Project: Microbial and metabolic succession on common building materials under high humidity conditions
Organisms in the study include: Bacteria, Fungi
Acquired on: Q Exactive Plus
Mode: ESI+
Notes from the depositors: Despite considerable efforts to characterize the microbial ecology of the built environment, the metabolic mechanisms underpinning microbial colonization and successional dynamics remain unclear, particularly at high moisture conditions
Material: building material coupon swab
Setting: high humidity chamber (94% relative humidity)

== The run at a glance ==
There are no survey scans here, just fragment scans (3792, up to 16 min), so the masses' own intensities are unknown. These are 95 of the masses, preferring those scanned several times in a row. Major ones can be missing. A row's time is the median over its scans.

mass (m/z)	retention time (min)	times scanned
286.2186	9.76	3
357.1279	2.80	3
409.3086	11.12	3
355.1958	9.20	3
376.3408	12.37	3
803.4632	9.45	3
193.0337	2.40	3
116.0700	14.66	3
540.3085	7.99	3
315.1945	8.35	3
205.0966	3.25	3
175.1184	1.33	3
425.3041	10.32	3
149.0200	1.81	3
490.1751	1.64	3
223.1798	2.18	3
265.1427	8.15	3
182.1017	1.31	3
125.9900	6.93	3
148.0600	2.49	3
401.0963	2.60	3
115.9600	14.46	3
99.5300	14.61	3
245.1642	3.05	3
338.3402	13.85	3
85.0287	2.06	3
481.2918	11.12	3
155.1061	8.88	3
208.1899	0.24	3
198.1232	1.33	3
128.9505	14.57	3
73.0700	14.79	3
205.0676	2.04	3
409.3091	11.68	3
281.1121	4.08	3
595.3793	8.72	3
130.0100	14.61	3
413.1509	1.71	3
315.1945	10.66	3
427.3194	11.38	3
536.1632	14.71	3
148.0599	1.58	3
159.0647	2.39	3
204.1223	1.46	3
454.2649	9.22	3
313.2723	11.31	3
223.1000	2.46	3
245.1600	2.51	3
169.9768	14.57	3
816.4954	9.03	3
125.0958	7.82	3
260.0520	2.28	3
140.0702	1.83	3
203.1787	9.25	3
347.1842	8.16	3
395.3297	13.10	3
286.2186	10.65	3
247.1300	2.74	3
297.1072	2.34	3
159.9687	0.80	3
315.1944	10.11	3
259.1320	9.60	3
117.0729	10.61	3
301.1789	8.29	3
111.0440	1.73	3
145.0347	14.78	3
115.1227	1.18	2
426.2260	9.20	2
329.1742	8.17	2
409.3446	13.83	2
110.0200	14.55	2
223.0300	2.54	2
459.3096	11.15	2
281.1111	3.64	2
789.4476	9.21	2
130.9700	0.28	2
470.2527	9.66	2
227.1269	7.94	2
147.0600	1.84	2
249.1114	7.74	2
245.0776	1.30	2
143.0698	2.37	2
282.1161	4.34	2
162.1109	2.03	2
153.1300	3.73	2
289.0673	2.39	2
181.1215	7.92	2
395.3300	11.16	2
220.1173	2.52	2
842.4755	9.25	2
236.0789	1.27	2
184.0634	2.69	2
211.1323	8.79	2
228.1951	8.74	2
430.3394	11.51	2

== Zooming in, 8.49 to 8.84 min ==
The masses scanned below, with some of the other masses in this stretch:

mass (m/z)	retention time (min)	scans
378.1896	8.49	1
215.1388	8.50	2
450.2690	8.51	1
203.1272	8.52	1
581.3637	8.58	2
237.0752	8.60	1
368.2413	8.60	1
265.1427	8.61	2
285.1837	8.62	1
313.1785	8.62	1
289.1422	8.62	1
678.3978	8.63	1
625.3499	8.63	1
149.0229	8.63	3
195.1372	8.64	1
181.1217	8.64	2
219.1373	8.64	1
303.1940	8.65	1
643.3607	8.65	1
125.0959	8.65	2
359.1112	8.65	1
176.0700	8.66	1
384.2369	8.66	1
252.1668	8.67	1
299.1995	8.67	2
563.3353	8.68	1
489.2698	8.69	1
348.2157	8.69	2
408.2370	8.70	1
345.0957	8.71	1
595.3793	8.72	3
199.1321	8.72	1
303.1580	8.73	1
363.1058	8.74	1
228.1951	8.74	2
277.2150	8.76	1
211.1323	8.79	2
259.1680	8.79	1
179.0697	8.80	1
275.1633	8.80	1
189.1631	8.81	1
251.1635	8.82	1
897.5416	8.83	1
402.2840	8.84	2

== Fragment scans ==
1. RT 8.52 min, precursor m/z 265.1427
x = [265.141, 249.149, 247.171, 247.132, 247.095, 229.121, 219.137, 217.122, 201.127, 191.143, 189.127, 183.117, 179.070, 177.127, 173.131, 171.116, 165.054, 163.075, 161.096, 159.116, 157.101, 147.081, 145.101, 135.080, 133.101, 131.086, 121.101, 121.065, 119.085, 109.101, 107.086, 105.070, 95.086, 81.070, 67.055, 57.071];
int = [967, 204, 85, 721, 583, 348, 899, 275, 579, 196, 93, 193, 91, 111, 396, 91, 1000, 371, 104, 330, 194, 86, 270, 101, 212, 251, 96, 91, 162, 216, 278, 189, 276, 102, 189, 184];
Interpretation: C15H21O4+ fits the precursor's mass; [M+H]+ of C15H20O4. Structure not assigned.
Assigned peaks: 265.141 C15H21O4+ precursor; 247.132 C15H19O3+ (loss of H2O); 229.121 C15H17O2+ (loss of 2 H2O); 219.137 C14H19O2+ (loss of CH2O2); 217.122 C14H17O2+ (loss of CH4O2); 201.127 C14H17O+ (loss of CH2O2 + H2O); 191.143 C13H19O+ (loss of C2H2O3); 189.127 C13H17O+ (loss of C2H4O3); 183.117 C14H15+; 179.070 C10H11O3+ (loss of C5H10O); 177.127 C12H17O+ (loss of C3H4O3); 171.116 C13H15+ (loss of C2H6O4); 165.054 C9H9O3+; 163.075 C10H11O2+; 161.096 C11H13O+; 159.116 C12H15+; 157.101 C12H13+; 147.081 C10H11O+; 145.101 C11H13+; 135.080 C9H11O+; 133.101 C10H13+; 131.086 C10H11+; 121.101 C9H13+; 121.065 C8H9O+; 119.085 C9H11+; 109.101 C8H13+; 107.086 C8H11+; 105.070 C8H9+; 95.086 C7H11+; 81.070 C6H9+; 67.055 C5H7+; 57.071 C4H9+

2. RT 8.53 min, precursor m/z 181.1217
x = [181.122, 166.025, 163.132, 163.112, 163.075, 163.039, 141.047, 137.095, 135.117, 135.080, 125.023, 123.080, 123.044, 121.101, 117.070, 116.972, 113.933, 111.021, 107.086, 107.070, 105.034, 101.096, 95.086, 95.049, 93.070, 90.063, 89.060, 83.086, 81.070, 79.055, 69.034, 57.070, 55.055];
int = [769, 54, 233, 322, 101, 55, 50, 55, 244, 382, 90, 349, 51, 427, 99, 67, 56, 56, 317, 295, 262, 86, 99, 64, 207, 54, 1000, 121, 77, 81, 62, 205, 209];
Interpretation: Composition C11H17O2+; not identified further.
Assigned peaks: 181.122 C11H17O2+ precursor; 163.112 C11H15O+ (loss of H2O); 137.095 C9H13O+ (loss of C2H4O); 135.117 C10H15+ (loss of CH2O2); 135.080 C9H11O+ (loss of C2H6O); 123.080 C8H11O+ (loss of C3H6O); 123.044 C7H7O2+ (loss of C4H10); 121.101 C9H13+ (loss of C2H4O2); 117.070 C9H9+; 107.086 C8H11+ (loss of C3H6O2); 101.096 C6H13O+ (loss of C5H4O); 95.086 C7H11+ (loss of C4H6O2); 95.049 C6H7O+ (loss of C5H10O); 93.070 C7H9+ (loss of C4H8O2); 83.086 C6H11+ (loss of C5H6O2); 81.070 C6H9+; 79.055 C6H7+; 69.034 C4H5O+; 57.070 C4H9+; 55.055 C4H7+

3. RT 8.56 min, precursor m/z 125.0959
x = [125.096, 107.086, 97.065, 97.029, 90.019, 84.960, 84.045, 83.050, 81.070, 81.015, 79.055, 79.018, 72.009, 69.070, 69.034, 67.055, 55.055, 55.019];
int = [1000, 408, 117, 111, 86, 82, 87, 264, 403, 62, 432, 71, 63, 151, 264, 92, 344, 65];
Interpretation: Composition C8H13O+; not identified further.
Assigned peaks: 125.096 C8H13O+ precursor; 107.086 C8H11+ (loss of H2O); 97.065 C6H9O+ (loss of C2H4); 83.050 C5H7O+ (loss of C3H6); 81.070 C6H9+ (loss of C2H4O); 79.055 C6H7+ (loss of C2H6O); 69.070 C5H9+ (loss of C3H4O); 69.034 C4H5O+ (loss of C4H8); 67.055 C5H7+ (loss of C3H6O); 55.055 C4H7+ (loss of C4H6O); 55.019 C3H3O+ (loss of C5H10)

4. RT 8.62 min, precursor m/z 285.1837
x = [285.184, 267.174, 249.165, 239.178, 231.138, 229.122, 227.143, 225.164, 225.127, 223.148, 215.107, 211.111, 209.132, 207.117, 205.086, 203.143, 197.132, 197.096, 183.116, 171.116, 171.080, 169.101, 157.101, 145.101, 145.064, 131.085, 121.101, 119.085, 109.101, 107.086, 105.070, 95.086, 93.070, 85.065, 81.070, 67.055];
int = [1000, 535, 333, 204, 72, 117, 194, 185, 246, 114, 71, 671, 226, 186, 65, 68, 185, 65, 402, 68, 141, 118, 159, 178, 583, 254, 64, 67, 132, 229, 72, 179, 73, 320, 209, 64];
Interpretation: Composition C19H25O2+; not identified further.
Assigned peaks: 285.184 C19H25O2+ precursor; 267.174 C19H23O+ (loss of H2O); 239.178 C18H23+ (loss of CH2O2); 231.138 C15H19O2+ (loss of C4H6); 229.122 C15H17O2+ (loss of C4H8); 227.143 C16H19O+ (loss of C3H6O); 225.164 C17H21+ (loss of C2H4O2); 225.127 C16H17O+ (loss of C3H8O); 223.148 C17H19+ (loss of C2H6O2); 215.107 C14H15O2+ (loss of C5H10); 211.111 C15H15O+ (loss of C4H10O); 209.132 C16H17+ (loss of C3H8O2); 207.117 C16H15+; 203.143 C14H19O+ (loss of C5H6O); 197.132 C15H17+ (loss of C4H8O2); 197.096 C14H13O+ (loss of C5H12O); 183.116 C14H15+; 171.116 C13H15+; 171.080 C12H11O+; 169.101 C13H13+; 157.101 C12H13+; 145.101 C11H13+; 145.064 C10H9O+; 131.085 C10H11+; 121.101 C9H13+; 119.085 C9H11+; 109.101 C8H13+; 107.086 C8H11+; 105.070 C8H9+; 95.086 C7H11+; 93.070 C7H9+; 85.065 C5H9O+; 81.070 C6H9+; 67.055 C5H7+

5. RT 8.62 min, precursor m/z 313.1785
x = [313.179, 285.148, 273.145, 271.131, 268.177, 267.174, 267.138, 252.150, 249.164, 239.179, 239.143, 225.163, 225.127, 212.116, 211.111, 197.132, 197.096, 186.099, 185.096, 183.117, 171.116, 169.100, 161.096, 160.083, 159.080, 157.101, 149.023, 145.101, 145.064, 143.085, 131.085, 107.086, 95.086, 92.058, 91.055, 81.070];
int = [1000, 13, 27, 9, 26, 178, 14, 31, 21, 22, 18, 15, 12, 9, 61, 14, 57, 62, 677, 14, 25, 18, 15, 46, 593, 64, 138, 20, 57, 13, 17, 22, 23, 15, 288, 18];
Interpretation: Composition C20H25O3+; not identified further.
Assigned peaks: 313.179 C20H25O3+ precursor; 267.174 C19H23O+ (loss of CH2O2); 211.111 C15H15O+; 197.096 C14H13O+; 185.096 C13H13O+; 159.080 C11H11O+; 157.101 C12H13+; 149.023 C8H5O3+; 145.064 C10H9O+; 91.055 C7H7+

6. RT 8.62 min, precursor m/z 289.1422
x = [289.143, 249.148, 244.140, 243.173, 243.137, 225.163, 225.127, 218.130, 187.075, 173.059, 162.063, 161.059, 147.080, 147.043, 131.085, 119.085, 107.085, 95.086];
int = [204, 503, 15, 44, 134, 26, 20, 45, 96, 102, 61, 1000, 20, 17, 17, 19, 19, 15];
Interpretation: [M+H]+ of C17H20O4; best candidate, uncertain: CC1(C(=O)O)CCCC2(C)c3ccc(O)cc3C(=O)CC12. Class: Prenol lipids.
Assigned peaks: 289.143 C17H21O4+ precursor; 243.137 C16H19O2+ (loss of CH2O2); 187.075 C12H11O2+; 173.059 C11H9O2+; 161.059 C10H9O2+
Ranked candidates for C17H20O4 [M+H]+: CC1(C(=O)O)CCCC2(C)c3ccc(O)cc3C(=O)CC12 0.63; CC1(C(=O)O)CCCC2(C)c3cc(O)ccc3C(=O)CC12 (in silico) 0.03; something else 0.34

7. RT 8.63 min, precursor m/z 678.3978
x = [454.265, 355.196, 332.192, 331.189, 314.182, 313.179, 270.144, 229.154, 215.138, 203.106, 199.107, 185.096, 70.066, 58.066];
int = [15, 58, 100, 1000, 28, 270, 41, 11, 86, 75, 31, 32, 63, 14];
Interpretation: [2M+NH4]+ of C20H26O4; a weak lead is 15-Hydroxy-7-oxodehydroabietic acid, CC(C)(O)c1ccc2c(c1)C(=O)CC1C(C)(C(=O)O)CCCC21C or something close to it. Class: Prenol lipids. Another ion of the same compound would help confirm this.
Assigned peaks: 331.189 C20H27O4+; 313.179 C20H25O3+; 203.106 C13H15O2+; 70.066 C4H8N+

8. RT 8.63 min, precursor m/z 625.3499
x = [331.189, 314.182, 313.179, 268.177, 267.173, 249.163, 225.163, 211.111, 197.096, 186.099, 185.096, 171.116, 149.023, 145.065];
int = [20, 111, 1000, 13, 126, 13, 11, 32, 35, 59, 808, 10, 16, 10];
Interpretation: Composition C40H49O6+; not identified further.
Assigned peaks: 313.179 C20H25O3+; 267.173 C19H23O+; 185.096 C13H13O+

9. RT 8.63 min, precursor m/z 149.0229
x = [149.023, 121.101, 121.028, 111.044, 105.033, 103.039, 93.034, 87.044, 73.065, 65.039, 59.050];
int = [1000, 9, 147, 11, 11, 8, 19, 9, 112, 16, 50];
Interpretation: Composition C8H5O3+; not identified further.
Assigned peaks: 149.023 C8H5O3+ precursor; 121.028 C7H5O2+ (loss of CO); 105.033 C7H5O+ (loss of CO2); 93.034 C6H5O+ (loss of C2O2); 65.039 C5H5+ (loss of C3O3)

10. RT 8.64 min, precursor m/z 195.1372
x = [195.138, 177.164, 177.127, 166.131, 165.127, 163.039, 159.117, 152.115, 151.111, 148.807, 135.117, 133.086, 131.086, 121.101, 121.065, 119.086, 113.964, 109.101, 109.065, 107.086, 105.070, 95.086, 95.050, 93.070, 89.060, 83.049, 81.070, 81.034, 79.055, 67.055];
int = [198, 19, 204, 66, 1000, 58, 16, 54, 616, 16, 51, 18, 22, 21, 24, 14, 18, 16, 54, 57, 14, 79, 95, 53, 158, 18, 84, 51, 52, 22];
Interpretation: Composition C12H19O2+; not identified further.
Assigned peaks: 195.138 C12H19O2+ precursor; 177.127 C12H17O+ (loss of H2O); 165.127 C11H17O+ (loss of CH2O); 151.111 C10H15O+ (loss of C2H4O); 135.117 C10H15+ (loss of C2H4O2); 109.065 C7H9O+ (loss of C5H10O); 107.086 C8H11+ (loss of C4H8O2); 95.086 C7H11+; 95.050 C6H7O+; 93.070 C7H9+; 81.070 C6H9+; 81.034 C5H5O+; 79.055 C6H7+

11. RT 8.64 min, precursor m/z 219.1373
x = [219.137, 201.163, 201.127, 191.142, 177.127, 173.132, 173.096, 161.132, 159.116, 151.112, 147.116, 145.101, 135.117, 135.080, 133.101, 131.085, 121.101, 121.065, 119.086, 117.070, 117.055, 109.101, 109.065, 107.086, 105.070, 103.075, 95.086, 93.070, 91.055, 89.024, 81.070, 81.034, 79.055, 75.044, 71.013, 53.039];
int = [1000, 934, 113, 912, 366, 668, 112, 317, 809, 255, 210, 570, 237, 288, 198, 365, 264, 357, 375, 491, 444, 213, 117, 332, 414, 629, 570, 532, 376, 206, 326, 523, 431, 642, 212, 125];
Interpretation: Composition C14H19O2+; not identified further.
Assigned peaks: 219.137 C14H19O2+ precursor; 201.127 C14H17O+ (loss of H2O); 191.142 C13H19O+ (loss of CO); 177.127 C12H17O+ (loss of C2H2O); 173.132 C13H17+ (loss of CH2O2); 173.096 C12H13O+ (loss of C2H6O); 161.132 C12H17+ (loss of C2H2O2); 159.116 C12H15+ (loss of C2H4O2); 151.112 C10H15O+ (loss of C4H4O); 147.116 C11H15+ (loss of C3H4O2); 145.101 C11H13+ (loss of C3H6O2); 135.117 C10H15+ (loss of C4H4O2); 135.080 C9H11O+ (loss of C5H8O); 133.101 C10H13+ (loss of C4H6O2); 131.085 C10H11+ (loss of C4H8O2); 121.101 C9H13+ (loss of C5H6O2); 121.065 C8H9O+ (loss of C6H10O); 119.086 C9H11+; 117.070 C9H9+; 109.101 C8H13+; 109.065 C7H9O+; 107.086 C8H11+; 105.070 C8H9+; 103.075 C5H11O2+; 95.086 C7H11+; 93.070 C7H9+; 91.055 C7H7+; 81.070 C6H9+; 81.034 C5H5O+; 79.055 C6H7+; 75.044 C3H7O2+; 71.013 C3H3O2+; 53.039 C4H5+

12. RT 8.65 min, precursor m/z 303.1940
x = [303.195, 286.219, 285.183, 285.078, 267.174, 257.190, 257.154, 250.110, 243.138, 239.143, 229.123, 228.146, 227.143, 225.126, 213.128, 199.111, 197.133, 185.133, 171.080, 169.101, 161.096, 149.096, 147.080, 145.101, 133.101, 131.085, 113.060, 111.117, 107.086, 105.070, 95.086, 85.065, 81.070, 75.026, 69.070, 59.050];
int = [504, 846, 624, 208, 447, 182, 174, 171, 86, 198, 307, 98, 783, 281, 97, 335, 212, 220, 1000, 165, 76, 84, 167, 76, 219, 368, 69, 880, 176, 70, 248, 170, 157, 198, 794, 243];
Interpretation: Ion C19H27O3+, likely [M+H]+ of C19H26O3; structure open.
Assigned peaks: 303.195 C19H27O3+ precursor; 267.174 C19H23O+ (loss of 2 H2O); 257.190 C18H25O+ (loss of CH2O2); 257.154 C17H21O2+ (loss of C2H6O); 243.138 C16H19O2+ (loss of C3H8O); 239.143 C17H19O+; 229.123 C15H17O2+ (loss of C4H10O); 227.143 C16H19O+ (loss of C3H8O2); 225.126 C16H17O+; 213.128 C15H17O+ (loss of C4H10O2); 199.111 C14H15O+; 197.133 C15H17+; 185.133 C14H17+; 171.080 C12H11O+; 169.101 C13H13+; 161.096 C11H13O+; 149.096 C10H13O+; 147.080 C10H11O+; 145.101 C11H13+; 133.101 C10H13+; 131.085 C10H11+; 113.060 C6H9O2+; 111.117 C8H15+; 107.086 C8H11+; 105.070 C8H9+; 95.086 C7H11+; 85.065 C5H9O+; 81.070 C6H9+; 69.070 C5H9+; 59.050 C3H7O+

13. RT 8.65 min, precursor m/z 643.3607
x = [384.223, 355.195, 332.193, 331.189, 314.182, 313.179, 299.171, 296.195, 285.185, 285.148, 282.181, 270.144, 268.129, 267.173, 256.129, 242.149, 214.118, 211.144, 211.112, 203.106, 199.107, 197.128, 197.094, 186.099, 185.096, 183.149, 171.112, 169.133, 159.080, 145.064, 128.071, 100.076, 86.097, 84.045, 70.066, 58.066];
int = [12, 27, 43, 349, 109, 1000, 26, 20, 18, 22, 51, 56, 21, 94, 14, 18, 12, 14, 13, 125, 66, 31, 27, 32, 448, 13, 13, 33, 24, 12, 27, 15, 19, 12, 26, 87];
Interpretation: Ion formula probably C40H51O7+. Another ion of the same compound would help confirm this.
Assigned peaks: 331.189 C20H27O4+; 313.179 C20H25O3+; 267.173 C19H23O+; 203.106 C13H15O2+; 185.096 C13H13O+

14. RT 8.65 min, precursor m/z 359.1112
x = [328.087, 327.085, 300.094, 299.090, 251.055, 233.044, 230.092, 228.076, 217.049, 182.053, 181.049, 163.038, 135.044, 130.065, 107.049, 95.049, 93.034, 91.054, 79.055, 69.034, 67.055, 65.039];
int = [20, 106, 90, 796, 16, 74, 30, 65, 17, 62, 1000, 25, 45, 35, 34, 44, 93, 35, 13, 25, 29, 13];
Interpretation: Ion C19H19O7+, likely [M+H]+ of C19H18O7; structure open.
Assigned peaks: 299.090 C17H15O5+ (loss of C2H4O2); 233.044 C12H9O5+; 181.049 C9H9O4+; 135.044 C8H7O2+; 95.049 C6H7O+; 93.034 C6H5O+

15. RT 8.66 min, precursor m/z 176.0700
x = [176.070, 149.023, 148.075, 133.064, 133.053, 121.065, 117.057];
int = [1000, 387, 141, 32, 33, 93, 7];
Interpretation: Composition C10H10NO2+; not identified further.

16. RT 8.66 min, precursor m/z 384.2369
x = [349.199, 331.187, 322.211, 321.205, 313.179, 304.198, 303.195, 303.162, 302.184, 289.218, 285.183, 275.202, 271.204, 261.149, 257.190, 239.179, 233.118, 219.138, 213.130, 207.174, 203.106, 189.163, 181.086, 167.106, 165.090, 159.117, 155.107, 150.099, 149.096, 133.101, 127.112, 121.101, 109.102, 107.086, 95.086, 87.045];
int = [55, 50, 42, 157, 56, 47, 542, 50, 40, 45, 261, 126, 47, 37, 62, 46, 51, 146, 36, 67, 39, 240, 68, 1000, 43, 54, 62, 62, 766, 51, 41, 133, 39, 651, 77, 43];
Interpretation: Ion C20H34NO6+, likely [M+NH4]+ of C20H30O6; structure open.
Assigned peaks: 321.205 C19H29O4+ (loss of CH5NO2); 313.179 C20H25O3+; 303.195 C19H27O3+; 271.204 C19H27O+; 257.190 C18H25O+; 239.179 C18H23+; 219.138 C14H19O2+; 207.174 C14H23O+; 189.163 C14H21+; 181.086 C10H13O3+; 167.106 C10H15O2+; 165.090 C10H13O2+; 159.117 C12H15+; 155.107 C9H15O2+; 149.096 C10H13O+; 133.101 C10H13+; 127.112 C8H15O+; 121.101 C9H13+; 107.086 C8H11+; 95.086 C7H11+; 87.045 C4H7O2+

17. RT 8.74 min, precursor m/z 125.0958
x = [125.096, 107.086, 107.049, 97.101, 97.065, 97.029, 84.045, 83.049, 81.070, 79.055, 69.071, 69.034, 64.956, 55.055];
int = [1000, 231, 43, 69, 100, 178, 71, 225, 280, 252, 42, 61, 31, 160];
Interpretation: Composition C8H13O+; not identified further. Possibly formed in the source.
Assigned peaks: 125.096 C8H13O+ precursor; 107.086 C8H11+ (loss of H2O); 97.101 C7H13+ (loss of CO); 97.065 C6H9O+ (loss of C2H4); 83.049 C5H7O+ (loss of C3H6); 81.070 C6H9+ (loss of C2H4O); 79.055 C6H7+ (loss of C2H6O); 69.071 C5H9+ (loss of C3H4O); 69.034 C4H5O+ (loss of C4H8); 55.055 C4H7+ (loss of C4H6O)

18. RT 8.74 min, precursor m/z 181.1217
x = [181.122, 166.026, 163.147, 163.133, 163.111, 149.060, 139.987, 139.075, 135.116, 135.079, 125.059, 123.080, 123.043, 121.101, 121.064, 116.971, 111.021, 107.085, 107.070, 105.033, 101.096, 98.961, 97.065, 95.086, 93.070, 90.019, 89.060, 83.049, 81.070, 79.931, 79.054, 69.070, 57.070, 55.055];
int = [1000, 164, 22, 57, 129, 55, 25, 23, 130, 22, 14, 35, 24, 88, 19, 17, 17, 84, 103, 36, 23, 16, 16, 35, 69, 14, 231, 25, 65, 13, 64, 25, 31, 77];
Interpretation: Ion C11H17O2+, likely [M+H]+ of C11H16O2; structure open.
Assigned peaks: 181.122 C11H17O2+ precursor; 163.111 C11H15O+ (loss of H2O); 139.075 C8H11O2+ (loss of C3H6); 135.116 C10H15+ (loss of CH2O2); 125.059 C7H9O2+ (loss of C4H8); 123.080 C8H11O+ (loss of C3H6O); 123.043 C7H7O2+ (loss of C4H10); 121.101 C9H13+ (loss of C2H4O2); 121.064 C8H9O+ (loss of C3H8O); 107.085 C8H11+ (loss of C3H6O2); 101.096 C6H13O+ (loss of C5H4O); 97.065 C6H9O+ (loss of C5H8O); 95.086 C7H11+ (loss of C4H6O2); 93.070 C7H9+ (loss of C4H8O2); 83.049 C5H7O+ (loss of C6H10O); 81.070 C6H9+; 79.054 C6H7+; 69.070 C5H9+; 57.070 C4H9+; 55.055 C4H7+

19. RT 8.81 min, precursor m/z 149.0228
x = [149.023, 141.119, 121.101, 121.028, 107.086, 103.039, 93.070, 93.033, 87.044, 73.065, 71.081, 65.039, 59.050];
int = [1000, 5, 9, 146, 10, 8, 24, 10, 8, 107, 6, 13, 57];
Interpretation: Composition C8H5O3+; not identified further.

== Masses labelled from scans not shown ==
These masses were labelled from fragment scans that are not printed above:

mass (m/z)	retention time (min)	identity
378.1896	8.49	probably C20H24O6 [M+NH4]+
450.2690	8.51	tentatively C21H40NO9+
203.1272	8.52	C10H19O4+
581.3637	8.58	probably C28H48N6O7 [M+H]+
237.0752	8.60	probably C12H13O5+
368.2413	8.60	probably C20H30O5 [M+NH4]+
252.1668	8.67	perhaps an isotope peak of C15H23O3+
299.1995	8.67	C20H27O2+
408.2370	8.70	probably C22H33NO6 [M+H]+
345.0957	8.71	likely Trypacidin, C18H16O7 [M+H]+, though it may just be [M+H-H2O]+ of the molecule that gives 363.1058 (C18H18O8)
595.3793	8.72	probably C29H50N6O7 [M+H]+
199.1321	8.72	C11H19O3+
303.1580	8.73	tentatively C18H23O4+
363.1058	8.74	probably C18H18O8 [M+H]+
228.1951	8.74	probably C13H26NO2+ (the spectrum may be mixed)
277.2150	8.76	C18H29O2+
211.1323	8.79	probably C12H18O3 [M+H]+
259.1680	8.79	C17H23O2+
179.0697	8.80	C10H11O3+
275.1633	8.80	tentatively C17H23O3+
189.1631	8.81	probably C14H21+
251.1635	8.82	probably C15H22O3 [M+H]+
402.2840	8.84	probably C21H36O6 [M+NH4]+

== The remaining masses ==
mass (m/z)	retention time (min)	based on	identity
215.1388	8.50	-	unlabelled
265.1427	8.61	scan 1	probably C15H20O4 [M+H]+
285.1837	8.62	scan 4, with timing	probably [M+H-H2O]+ of the molecule that gives 303.1940 (C19H26O3)
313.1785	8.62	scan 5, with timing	probably [M+H-H2O]+ of the molecule that gives 678.3978 (tentatively 15-Hydroxy-7-oxodehydroabietic acid or an isomer)
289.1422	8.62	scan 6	tentatively CC1(C(=O)O)CCCC2(C)c3ccc(O)cc3C(=O)CC12, C17H20O4 [M+H]+
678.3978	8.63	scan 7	tentatively 15-Hydroxy-7-oxodehydroabietic acid or an isomer, C20H26O4 [2M+NH4]+
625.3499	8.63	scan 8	C40H49O6+
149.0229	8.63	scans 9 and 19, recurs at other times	C8H5O3+ (perhaps background, or a peak's tail)
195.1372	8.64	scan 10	C12H19O2+
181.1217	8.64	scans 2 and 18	probably C11H16O2 [M+H]+
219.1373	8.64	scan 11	C14H19O2+
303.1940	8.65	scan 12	probably C19H26O3 [M+H]+
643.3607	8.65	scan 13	tentatively C40H51O7+
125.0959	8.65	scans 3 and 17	C8H13O+
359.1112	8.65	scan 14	probably C19H18O7 [M+H]+
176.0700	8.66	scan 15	probably C10H10NO2+
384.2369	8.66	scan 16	probably C20H30O6 [M+NH4]+
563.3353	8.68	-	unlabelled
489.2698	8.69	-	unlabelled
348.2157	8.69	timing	probably [M+NH4]+ of the molecule that gives 678.3978 (tentatively 15-Hydroxy-7-oxodehydroabietic acid or an isomer)
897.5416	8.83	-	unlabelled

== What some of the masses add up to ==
- At 8.63 min, 3 masses probably come from one molecule, tentatively 15-Hydroxy-7-oxodehydroabietic acid or an isomer (C20H26O4): 678.3978 [2M+NH4]+, 348.2157 [M+NH4]+ and 313.1785 [M+H-H2O]+.
- At 8.65 min, 2 masses probably come from one molecule, C19H26O3: 303.1940 [M+H]+ and 285.1837 [M+H-H2O]+.